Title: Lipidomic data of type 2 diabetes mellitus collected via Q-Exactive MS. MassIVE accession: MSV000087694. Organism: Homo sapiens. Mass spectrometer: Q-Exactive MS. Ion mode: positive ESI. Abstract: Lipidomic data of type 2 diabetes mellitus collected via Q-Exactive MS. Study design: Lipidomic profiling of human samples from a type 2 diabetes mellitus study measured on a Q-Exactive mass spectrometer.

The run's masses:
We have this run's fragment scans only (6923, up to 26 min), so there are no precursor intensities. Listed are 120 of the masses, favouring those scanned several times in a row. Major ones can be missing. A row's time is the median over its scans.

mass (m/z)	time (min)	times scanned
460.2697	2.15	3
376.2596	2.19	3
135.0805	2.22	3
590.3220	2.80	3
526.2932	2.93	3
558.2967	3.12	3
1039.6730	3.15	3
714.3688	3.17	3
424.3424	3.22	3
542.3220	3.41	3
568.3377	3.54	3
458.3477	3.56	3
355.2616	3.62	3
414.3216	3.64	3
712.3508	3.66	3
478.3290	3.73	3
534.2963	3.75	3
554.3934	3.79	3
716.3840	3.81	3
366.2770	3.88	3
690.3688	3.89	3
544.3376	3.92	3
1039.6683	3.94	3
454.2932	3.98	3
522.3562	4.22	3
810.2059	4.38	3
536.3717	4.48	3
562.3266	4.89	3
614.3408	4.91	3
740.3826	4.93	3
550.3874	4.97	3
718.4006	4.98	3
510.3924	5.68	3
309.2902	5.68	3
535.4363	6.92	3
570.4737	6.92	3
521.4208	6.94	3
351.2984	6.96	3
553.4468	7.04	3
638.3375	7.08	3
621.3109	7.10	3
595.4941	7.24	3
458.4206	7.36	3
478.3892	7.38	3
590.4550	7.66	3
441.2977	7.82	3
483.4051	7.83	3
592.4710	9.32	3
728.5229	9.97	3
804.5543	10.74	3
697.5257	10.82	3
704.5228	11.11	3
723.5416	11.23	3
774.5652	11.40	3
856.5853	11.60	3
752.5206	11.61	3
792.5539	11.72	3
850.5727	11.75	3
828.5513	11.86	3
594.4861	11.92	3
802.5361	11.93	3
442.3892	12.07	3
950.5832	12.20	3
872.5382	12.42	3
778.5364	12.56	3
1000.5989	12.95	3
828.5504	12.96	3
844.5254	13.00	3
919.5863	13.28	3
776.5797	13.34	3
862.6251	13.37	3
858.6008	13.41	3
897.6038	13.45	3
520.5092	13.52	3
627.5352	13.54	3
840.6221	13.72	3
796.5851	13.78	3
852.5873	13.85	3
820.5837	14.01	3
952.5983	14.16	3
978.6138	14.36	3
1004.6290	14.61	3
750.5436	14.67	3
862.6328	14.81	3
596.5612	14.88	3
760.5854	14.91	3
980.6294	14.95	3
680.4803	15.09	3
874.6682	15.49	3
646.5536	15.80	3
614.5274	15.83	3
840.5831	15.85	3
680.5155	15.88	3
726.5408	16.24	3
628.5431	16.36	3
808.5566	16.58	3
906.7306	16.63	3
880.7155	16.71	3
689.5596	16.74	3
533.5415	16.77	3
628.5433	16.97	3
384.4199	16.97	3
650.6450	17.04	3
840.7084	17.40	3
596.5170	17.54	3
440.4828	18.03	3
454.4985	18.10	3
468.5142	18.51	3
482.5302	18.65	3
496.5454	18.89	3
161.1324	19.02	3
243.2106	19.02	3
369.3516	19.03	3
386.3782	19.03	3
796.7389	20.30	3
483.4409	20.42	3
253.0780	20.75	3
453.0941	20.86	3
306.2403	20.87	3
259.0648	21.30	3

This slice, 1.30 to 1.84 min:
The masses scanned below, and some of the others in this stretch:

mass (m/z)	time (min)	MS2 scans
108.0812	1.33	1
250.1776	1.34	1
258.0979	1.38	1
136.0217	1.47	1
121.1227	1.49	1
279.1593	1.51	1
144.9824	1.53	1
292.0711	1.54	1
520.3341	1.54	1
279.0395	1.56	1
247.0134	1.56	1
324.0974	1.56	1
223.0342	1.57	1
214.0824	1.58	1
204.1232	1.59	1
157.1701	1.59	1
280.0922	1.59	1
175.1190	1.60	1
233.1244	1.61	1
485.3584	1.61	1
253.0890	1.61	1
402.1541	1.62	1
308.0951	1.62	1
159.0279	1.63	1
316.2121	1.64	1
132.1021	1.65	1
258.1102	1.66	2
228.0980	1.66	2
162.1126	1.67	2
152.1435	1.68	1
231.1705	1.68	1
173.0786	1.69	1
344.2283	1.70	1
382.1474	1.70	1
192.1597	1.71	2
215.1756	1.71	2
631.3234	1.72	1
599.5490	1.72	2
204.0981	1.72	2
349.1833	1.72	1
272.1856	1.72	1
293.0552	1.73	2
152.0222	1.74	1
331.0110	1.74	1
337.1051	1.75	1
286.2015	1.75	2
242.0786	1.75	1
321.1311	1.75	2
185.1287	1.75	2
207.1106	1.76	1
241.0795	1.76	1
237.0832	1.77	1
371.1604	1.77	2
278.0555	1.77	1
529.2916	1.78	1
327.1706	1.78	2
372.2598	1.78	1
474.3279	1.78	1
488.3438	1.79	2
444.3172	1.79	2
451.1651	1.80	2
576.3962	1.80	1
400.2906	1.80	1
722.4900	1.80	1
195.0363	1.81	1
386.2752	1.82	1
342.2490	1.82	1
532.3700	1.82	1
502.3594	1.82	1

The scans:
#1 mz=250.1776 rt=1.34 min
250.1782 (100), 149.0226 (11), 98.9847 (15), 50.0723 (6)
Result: Ion formula probably C13H25NNaO2+.

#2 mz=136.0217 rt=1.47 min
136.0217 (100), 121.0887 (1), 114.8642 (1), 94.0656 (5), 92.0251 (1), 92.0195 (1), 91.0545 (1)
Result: Unassigned.

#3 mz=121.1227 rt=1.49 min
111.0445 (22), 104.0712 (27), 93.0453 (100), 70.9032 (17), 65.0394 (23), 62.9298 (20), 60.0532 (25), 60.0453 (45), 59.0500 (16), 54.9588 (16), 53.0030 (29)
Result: Unassigned.

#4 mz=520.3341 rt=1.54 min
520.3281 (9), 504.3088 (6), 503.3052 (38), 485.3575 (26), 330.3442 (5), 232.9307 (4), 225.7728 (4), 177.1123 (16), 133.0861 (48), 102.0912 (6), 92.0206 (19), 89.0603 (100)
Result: Low-mass fragments fit 133.0861 C6H13O3+, 89.0603 C4H9O2+.

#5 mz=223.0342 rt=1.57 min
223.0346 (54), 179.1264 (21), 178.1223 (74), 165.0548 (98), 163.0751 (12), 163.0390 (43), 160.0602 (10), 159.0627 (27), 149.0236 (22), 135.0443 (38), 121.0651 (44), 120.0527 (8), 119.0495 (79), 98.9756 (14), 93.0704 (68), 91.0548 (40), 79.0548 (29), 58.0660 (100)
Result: Ion formula C5H13NaO6P+; adduct and structure open. Another ion of the same compound would help confirm this. Some main peaks are unassigned, so the spectrum may be mixed.

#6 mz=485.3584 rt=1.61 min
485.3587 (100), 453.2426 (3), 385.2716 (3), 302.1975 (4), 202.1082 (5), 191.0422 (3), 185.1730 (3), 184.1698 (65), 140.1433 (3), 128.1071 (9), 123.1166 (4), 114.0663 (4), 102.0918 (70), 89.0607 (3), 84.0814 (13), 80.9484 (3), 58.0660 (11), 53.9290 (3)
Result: Tentatively CC1(C)CC(OC(=O)CCC(=O)OC2CC(C)(C)N(CCO)C(C)(C)C2)CC(C)(C)N1CCO or a related isomer (C26H48N2O6, [M+H]+).
Chance of each structure for C26H48N2O6 [M+H]+:
CC1(C)CC(OC(=O)CCC(=O)OC2CC(C)(C)N(CCO)C(C)(C)C2)CC(C)(C)N1CCO: 0.40
CCON1C(C)(C)CC(OC(=O)CCC(=O)OC2CC(C)(C)N(OCC)C(C)(C)C2)CC1(C)C: 0.03
CC1(C)CC(O)CC(C)(C)N1CCOC(=O)CCC(=O)OC1CC(C)(C)N(CCO)C(C)(C)C1 (in silico): 0.03
CC(O)N1C(C)(C)CC(OC(=O)CCC(=O)OC2CC(C)(C)N(C(C)O)C(C)(C)C2)CC1(C)C: 0.03
other: 0.51
Fragment ions:
58.0660: C3H8N+
84.0814: C5H10N+
102.0918: C5H12NO+
123.1166: C9H15+
128.1071: C7H14NO+
140.1433: C9H18N+
184.1698: C11H22NO+
202.1082: C9H16NO4+
302.1975: C15H28NO5+
385.2716: C20H37N2O5+
485.3587: C26H49N2O6+ precursor

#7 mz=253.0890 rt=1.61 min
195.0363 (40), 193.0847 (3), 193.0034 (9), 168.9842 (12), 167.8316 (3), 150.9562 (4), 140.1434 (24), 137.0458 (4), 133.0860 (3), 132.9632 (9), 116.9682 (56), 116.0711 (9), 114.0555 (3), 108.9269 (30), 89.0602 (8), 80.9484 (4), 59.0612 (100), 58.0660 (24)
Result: Low-mass fragments fit 89.0602 C4H9O2+.

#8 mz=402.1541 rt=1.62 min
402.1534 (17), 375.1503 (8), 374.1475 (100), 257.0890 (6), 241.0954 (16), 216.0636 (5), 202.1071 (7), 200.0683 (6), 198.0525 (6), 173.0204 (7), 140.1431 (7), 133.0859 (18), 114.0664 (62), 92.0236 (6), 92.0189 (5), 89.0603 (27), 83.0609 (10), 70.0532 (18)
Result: Low-mass fragments fit 114.0664 C4H8N3O+, 89.0603 C4H9O2+, 83.0609 C4H7N2+.

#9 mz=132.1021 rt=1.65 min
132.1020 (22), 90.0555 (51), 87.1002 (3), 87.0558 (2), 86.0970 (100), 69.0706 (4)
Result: Ion formula C6H14NO2+; adduct and structure open.
Fragment ions:
86.0970: C5H12N+ (CH2O2 lost)
90.0555: C3H8NO2+ (C3H6 lost)
132.1020: C6H14NO2+ precursor

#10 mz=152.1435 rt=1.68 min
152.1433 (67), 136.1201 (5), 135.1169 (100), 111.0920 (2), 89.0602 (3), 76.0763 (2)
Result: Ion formula C10H18N+; adduct and structure open.
Fragment ions:
135.1169: C10H15+ (NH3 lost)
152.1433: C10H18N+ precursor

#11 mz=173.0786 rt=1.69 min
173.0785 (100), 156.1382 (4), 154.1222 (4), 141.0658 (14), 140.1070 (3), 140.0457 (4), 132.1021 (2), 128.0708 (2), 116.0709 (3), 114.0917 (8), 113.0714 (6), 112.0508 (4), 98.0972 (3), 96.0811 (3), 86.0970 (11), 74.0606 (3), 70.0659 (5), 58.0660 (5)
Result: Low-mass fragments fit 128.0708 C6H10NO2+, 116.0709 C5H10NO2+, 113.0714 C5H9N2O+, 112.0508 C4H6N3O+, 96.0811 C6H10N+, 70.0659 C4H8N+.

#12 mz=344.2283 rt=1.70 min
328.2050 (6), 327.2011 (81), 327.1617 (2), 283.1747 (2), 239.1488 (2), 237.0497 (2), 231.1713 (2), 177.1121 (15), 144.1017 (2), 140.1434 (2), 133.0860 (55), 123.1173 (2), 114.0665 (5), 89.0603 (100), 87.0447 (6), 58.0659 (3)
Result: [M+NH4]+ of C14H30O8: heptaethylene glycol, OCCOCCOCCOCCOCCOCCOCCO.
Chance of each structure for C14H30O8 [M+NH4]+:
heptaethylene glycol, OCCOCCOCCOCCOCCOCCOCCO: 0.95
other: 0.05
Fragment ions:
87.0447: C4H7O2+
89.0603: C4H9O2+
133.0860: C6H13O3+
177.1121: C8H17O4+

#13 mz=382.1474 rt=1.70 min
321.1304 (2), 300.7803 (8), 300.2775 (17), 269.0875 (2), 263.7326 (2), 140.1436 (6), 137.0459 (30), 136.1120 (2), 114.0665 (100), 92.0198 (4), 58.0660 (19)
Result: Ranked ion formulas (unconfirmed): C14H20N7O6+, score 0.09. Low-mass fragments fit 140.1436 C9H18N+, 114.0665 C4H8N3O+.

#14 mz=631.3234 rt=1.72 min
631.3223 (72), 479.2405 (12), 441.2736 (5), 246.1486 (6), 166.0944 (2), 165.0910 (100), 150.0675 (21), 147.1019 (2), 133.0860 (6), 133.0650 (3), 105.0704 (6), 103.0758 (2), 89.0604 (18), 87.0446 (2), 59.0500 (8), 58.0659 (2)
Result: Ion formula probably C33H47N2O10+.
Chance of each structure for C33H46N2O10 [M+H]+:
COC(=O)C1OC(N(CCCC(C#N)(c2ccc(OC)c(OC)c2)C(C)C)CCc2ccc(OC)c(OC)c2)C(O)C(O)C1O (in silico): 0.10
other: 0.90
Fragment ions:
59.0500: C3H7O+
89.0604: C4H9O2+
105.0704: C8H9+
133.0860: C6H13O3+
150.0675: C9H10O2+•
165.0910: C10H13O2+
479.2405: C24H35N2O8+
631.3223: C33H47N2O10+ precursor

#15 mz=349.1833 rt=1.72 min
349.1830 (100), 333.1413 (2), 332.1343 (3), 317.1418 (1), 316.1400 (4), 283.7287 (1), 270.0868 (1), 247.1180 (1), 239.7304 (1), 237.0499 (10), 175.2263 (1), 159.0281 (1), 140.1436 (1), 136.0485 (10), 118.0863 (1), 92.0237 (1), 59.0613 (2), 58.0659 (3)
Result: Elutes with scan 12, and the two masses fit one molecule, C14H30O8, as [M+NH4]+ there and [M+Na]+ here. So this ion is probably C14H30NaO8+.

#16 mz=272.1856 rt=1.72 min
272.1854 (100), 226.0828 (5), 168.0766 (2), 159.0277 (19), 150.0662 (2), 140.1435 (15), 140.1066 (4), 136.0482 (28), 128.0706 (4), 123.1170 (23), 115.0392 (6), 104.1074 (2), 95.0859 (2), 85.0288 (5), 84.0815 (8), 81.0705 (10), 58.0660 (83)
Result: C14H26NO4+; most likely C14H25NO4 as [M+H]+. No structure assigned.
Chance of each structure for C14H25NO4 [M+H]+:
CC1(C)CC(OC(=O)CCCC(=O)O)CC(C)(C)N1: 0.44
COC(=O)CCC(=O)OC1CC(C)(C)NC(C)(C)C1: 0.16
CC(CC(=O)OC1CC(C)(C)NC(C)(C)C1)C(=O)O: 0.06
other: 0.34
Fragment ions:
58.0660: C3H8N+
81.0705: C6H9+
84.0815: C5H10N+
85.0288: C4H5O2+
115.0392: C5H7O3+
123.1170: C9H15+
128.0706: C6H10NO2+
140.1066: C8H14NO+
140.1435: C9H18N+
272.1854: C14H26NO4+ precursor

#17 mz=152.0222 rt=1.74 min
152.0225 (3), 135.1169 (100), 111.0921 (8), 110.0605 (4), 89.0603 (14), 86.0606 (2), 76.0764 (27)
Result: Low-mass fragments fit 89.0603 C4H9O2+.

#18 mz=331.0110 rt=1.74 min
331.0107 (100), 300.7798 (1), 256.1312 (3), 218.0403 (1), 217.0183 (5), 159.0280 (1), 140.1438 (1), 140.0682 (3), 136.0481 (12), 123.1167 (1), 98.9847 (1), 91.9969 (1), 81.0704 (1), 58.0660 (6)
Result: Ion formula probably C7H18KO8P2+. Another ion of the same compound would help confirm this.

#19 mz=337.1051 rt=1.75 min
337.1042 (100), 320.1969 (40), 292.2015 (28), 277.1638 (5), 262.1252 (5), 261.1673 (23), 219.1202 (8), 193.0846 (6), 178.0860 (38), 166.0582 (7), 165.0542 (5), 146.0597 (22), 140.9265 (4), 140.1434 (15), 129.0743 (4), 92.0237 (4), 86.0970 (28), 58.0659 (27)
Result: Low-mass fragments fit 140.1434 C9H18N+, 86.0970 C5H12N+, 58.0659 C3H8N+.

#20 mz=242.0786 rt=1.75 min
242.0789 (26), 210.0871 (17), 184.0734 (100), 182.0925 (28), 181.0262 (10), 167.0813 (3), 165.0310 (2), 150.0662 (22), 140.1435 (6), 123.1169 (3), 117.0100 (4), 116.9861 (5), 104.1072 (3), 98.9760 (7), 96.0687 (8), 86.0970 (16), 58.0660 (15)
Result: Ion formula probably C7H17NO6P+. This scan alone may not settle the call.
Chance of each structure for C7H17NO6P [M+H]+:
C[N+](C)(C)CCOP(=O)(O)OCC(=O)O: 0.24
other: 0.76
Fragment ions:
58.0660: C3H8N+
86.0970: C5H12N+
181.0262: C5H10O5P+ (C2H7NO lost)
184.0734: C5H15NO4P+ (C2H2O2 lost)
242.0789: C7H17NO6P+ precursor

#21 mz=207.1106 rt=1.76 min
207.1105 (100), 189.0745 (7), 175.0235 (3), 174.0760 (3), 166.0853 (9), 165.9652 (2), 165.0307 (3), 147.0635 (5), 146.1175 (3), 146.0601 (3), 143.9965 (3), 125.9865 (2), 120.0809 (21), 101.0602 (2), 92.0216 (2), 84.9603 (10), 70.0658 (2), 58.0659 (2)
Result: Ion formula probably C9H16N2NaO2+. Another ion of the same compound would help confirm this.

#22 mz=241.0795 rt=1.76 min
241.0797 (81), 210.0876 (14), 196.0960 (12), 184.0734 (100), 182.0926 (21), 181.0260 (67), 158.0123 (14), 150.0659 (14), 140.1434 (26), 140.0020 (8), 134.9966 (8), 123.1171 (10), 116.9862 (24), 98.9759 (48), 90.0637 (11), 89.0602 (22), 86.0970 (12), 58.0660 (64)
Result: Low-mass fragments fit 89.0602 C4H9O2+, 86.0970 C5H12N+.

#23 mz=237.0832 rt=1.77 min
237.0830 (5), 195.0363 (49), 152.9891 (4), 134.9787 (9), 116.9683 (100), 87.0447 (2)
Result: Reads as inorganic or metal-containing ion.

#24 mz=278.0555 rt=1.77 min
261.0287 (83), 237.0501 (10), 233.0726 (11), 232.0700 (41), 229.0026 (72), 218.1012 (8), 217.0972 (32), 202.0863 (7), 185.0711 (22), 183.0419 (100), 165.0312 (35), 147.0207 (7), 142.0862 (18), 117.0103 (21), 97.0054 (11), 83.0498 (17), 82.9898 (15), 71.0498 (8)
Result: Ion formula probably C6H18NO7P2+.

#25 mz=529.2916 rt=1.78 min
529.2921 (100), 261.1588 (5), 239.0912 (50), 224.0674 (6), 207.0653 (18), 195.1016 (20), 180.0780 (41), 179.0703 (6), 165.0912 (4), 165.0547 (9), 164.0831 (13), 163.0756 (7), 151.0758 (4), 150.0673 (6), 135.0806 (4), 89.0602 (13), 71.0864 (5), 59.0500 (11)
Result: Low-mass fragments fit 135.0806 C9H11O+, 89.0602 C4H9O2+, 71.0864 C5H11+.

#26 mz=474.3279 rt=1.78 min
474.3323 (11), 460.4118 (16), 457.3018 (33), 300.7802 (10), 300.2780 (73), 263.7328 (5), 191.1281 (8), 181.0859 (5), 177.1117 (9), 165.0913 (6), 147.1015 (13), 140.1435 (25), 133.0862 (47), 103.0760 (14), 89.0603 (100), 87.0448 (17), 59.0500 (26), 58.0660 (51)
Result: Ion formula probably C21H48NO10+. Class: Organooxygen compounds.
Fragment ions:
59.0500: C3H7O+
87.0448: C4H7O2+
89.0603: C4H9O2+
103.0760: C5H11O2+
133.0862: C6H13O3+
147.1015: C7H15O3+
165.0913: C10H13O2+
181.0859: C10H13O3+
191.1281: C9H19O4+
457.3018: C21H45O10+ (NH3 lost)
474.3323: C21H48NO10+ precursor

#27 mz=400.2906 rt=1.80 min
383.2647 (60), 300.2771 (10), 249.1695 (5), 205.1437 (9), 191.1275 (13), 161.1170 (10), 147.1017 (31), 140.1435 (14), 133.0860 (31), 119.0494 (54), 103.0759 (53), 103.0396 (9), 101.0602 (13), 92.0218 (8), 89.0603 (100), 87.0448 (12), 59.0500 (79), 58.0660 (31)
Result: Ion formula probably C18H42NO8+. Class: Organooxygen compounds.
Fragment ions:
59.0500: C3H7O+
87.0448: C4H7O2+
89.0603: C4H9O2+
101.0602: C5H9O2+
103.0396: C4H7O3+
103.0759: C5H11O2+
119.0494: C8H7O+
133.0860: C6H13O3+
147.1017: C7H15O3+
161.1170: C8H17O3+
191.1275: C9H19O4+
205.1437: C10H21O4+
383.2647: C18H39O8+ (NH3 lost)

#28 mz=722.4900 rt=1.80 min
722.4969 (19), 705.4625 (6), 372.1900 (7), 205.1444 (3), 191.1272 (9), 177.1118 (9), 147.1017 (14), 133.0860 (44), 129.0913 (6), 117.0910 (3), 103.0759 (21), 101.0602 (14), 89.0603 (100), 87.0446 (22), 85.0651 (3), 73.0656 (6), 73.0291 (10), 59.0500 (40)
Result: Low-mass fragments fit 133.0860 C6H13O3+, 129.0913 C7H13O2+, 103.0759 C5H11O2+, 101.0602 C5H9O2+, 89.0603 C4H9O2+, 87.0446 C4H7O2+, 73.0656 C4H9O+, 73.0291 C3H5O2+.

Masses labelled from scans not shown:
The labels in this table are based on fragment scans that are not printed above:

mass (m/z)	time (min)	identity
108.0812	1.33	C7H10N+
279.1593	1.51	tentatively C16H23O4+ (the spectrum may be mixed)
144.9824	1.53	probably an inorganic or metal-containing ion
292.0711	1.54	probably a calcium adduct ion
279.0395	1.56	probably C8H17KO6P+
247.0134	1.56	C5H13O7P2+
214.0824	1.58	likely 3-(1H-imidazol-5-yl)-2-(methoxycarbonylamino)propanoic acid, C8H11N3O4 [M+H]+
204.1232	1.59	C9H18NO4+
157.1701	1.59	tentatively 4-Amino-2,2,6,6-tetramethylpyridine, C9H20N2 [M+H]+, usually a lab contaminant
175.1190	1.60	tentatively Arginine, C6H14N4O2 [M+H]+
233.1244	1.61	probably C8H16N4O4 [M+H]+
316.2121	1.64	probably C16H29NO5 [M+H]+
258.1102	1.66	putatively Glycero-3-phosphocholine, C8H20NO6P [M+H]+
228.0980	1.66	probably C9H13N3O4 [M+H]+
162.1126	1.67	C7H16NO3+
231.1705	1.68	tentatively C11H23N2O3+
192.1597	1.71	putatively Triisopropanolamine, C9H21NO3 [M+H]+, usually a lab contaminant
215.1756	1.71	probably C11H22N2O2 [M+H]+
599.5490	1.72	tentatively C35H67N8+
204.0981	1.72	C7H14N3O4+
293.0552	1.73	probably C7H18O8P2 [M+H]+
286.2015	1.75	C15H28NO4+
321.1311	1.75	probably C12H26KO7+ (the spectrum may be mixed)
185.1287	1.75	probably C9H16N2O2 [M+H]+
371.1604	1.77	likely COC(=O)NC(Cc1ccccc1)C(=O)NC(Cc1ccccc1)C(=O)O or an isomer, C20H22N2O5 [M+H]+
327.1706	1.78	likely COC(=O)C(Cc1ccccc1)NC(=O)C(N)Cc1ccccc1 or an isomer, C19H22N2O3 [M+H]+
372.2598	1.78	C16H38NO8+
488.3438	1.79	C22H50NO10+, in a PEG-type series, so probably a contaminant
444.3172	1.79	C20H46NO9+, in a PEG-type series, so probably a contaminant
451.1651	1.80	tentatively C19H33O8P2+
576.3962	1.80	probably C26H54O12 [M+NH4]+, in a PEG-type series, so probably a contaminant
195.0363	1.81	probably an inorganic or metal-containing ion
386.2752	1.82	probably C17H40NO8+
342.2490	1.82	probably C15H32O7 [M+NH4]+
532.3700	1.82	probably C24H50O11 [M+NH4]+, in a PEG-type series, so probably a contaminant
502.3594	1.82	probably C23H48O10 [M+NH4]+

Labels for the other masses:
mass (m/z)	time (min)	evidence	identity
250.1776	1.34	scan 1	tentatively C13H25NNaO2+
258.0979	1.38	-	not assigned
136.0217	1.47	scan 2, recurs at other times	not assigned (perhaps background, or a peak's tail)
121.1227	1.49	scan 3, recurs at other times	not assigned (perhaps background, or a peak's tail)
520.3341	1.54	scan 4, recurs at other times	not assigned (perhaps background, or a peak's tail)
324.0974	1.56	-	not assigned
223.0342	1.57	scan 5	probably C5H13NaO6P+ (the spectrum may be mixed)
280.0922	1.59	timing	probably [M+Na]+ of the molecule that gives 258.1102 (putatively Glycero-3-phosphocholine)
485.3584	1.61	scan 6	tentatively CC1(C)CC(OC(=O)CCC(=O)OC2CC(C)(C)N(CCO)C(C)(C)C2)CC(C)(C)N1CCO or an isomer, C26H48N2O6 [M+H]+, usually a lab contaminant
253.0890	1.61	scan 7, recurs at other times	not assigned (perhaps background, or a peak's tail)
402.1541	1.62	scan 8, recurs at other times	not assigned (perhaps background, or a peak's tail)
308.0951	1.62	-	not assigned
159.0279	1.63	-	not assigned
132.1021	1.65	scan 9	C6H14NO2+
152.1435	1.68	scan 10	C10H18N+
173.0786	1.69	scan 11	not assigned
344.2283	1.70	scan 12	heptaethylene glycol, C14H30O8 [M+NH4]+, usually a lab contaminant
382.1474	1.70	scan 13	not assigned
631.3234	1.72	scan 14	tentatively C33H47N2O10+
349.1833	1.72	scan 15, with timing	probably [M+Na]+ of the molecule that gives 344.2283 (heptaethylene glycol), usually a lab contaminant
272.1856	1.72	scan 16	probably C14H25NO4 [M+H]+
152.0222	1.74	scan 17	not assigned
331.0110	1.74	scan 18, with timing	probably [M+K]+ of the molecule that gives 293.0552 (C7H18O8P2)
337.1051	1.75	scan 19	not assigned
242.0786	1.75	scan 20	tentatively C7H17NO6P+
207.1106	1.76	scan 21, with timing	probably [M+Na]+ of the molecule that gives 185.1287 (C9H16N2O2)
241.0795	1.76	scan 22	not assigned
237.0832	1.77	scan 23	probably an inorganic or metal-containing ion
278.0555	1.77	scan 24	tentatively C6H18NO7P2+
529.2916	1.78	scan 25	not assigned
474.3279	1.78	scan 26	tentatively C21H48NO10+
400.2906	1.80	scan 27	tentatively C18H42NO8+, in a PEG-type series, so probably a contaminant
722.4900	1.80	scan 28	not assigned

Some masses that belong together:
- At 1.66 min, 2 masses probably come from one molecule, putatively Glycero-3-phosphocholine (C8H20NO6P): 258.1102 [M+H]+ and 280.0922 [M+Na]+.
- At 1.70 min, 2 masses probably come from one molecule, heptaethylene glycol (C14H30O8), usually a lab contaminant: 344.2283 [M+NH4]+ and 349.1833 [M+Na]+.
- At 1.73 min, 2 masses probably come from one molecule, C7H18O8P2: 293.0552 [M+H]+ and 331.0110 [M+K]+.
- At 1.75 min, 2 masses probably come from one molecule, C9H16N2O2: 185.1287 [M+H]+ and 207.1106 [M+Na]+.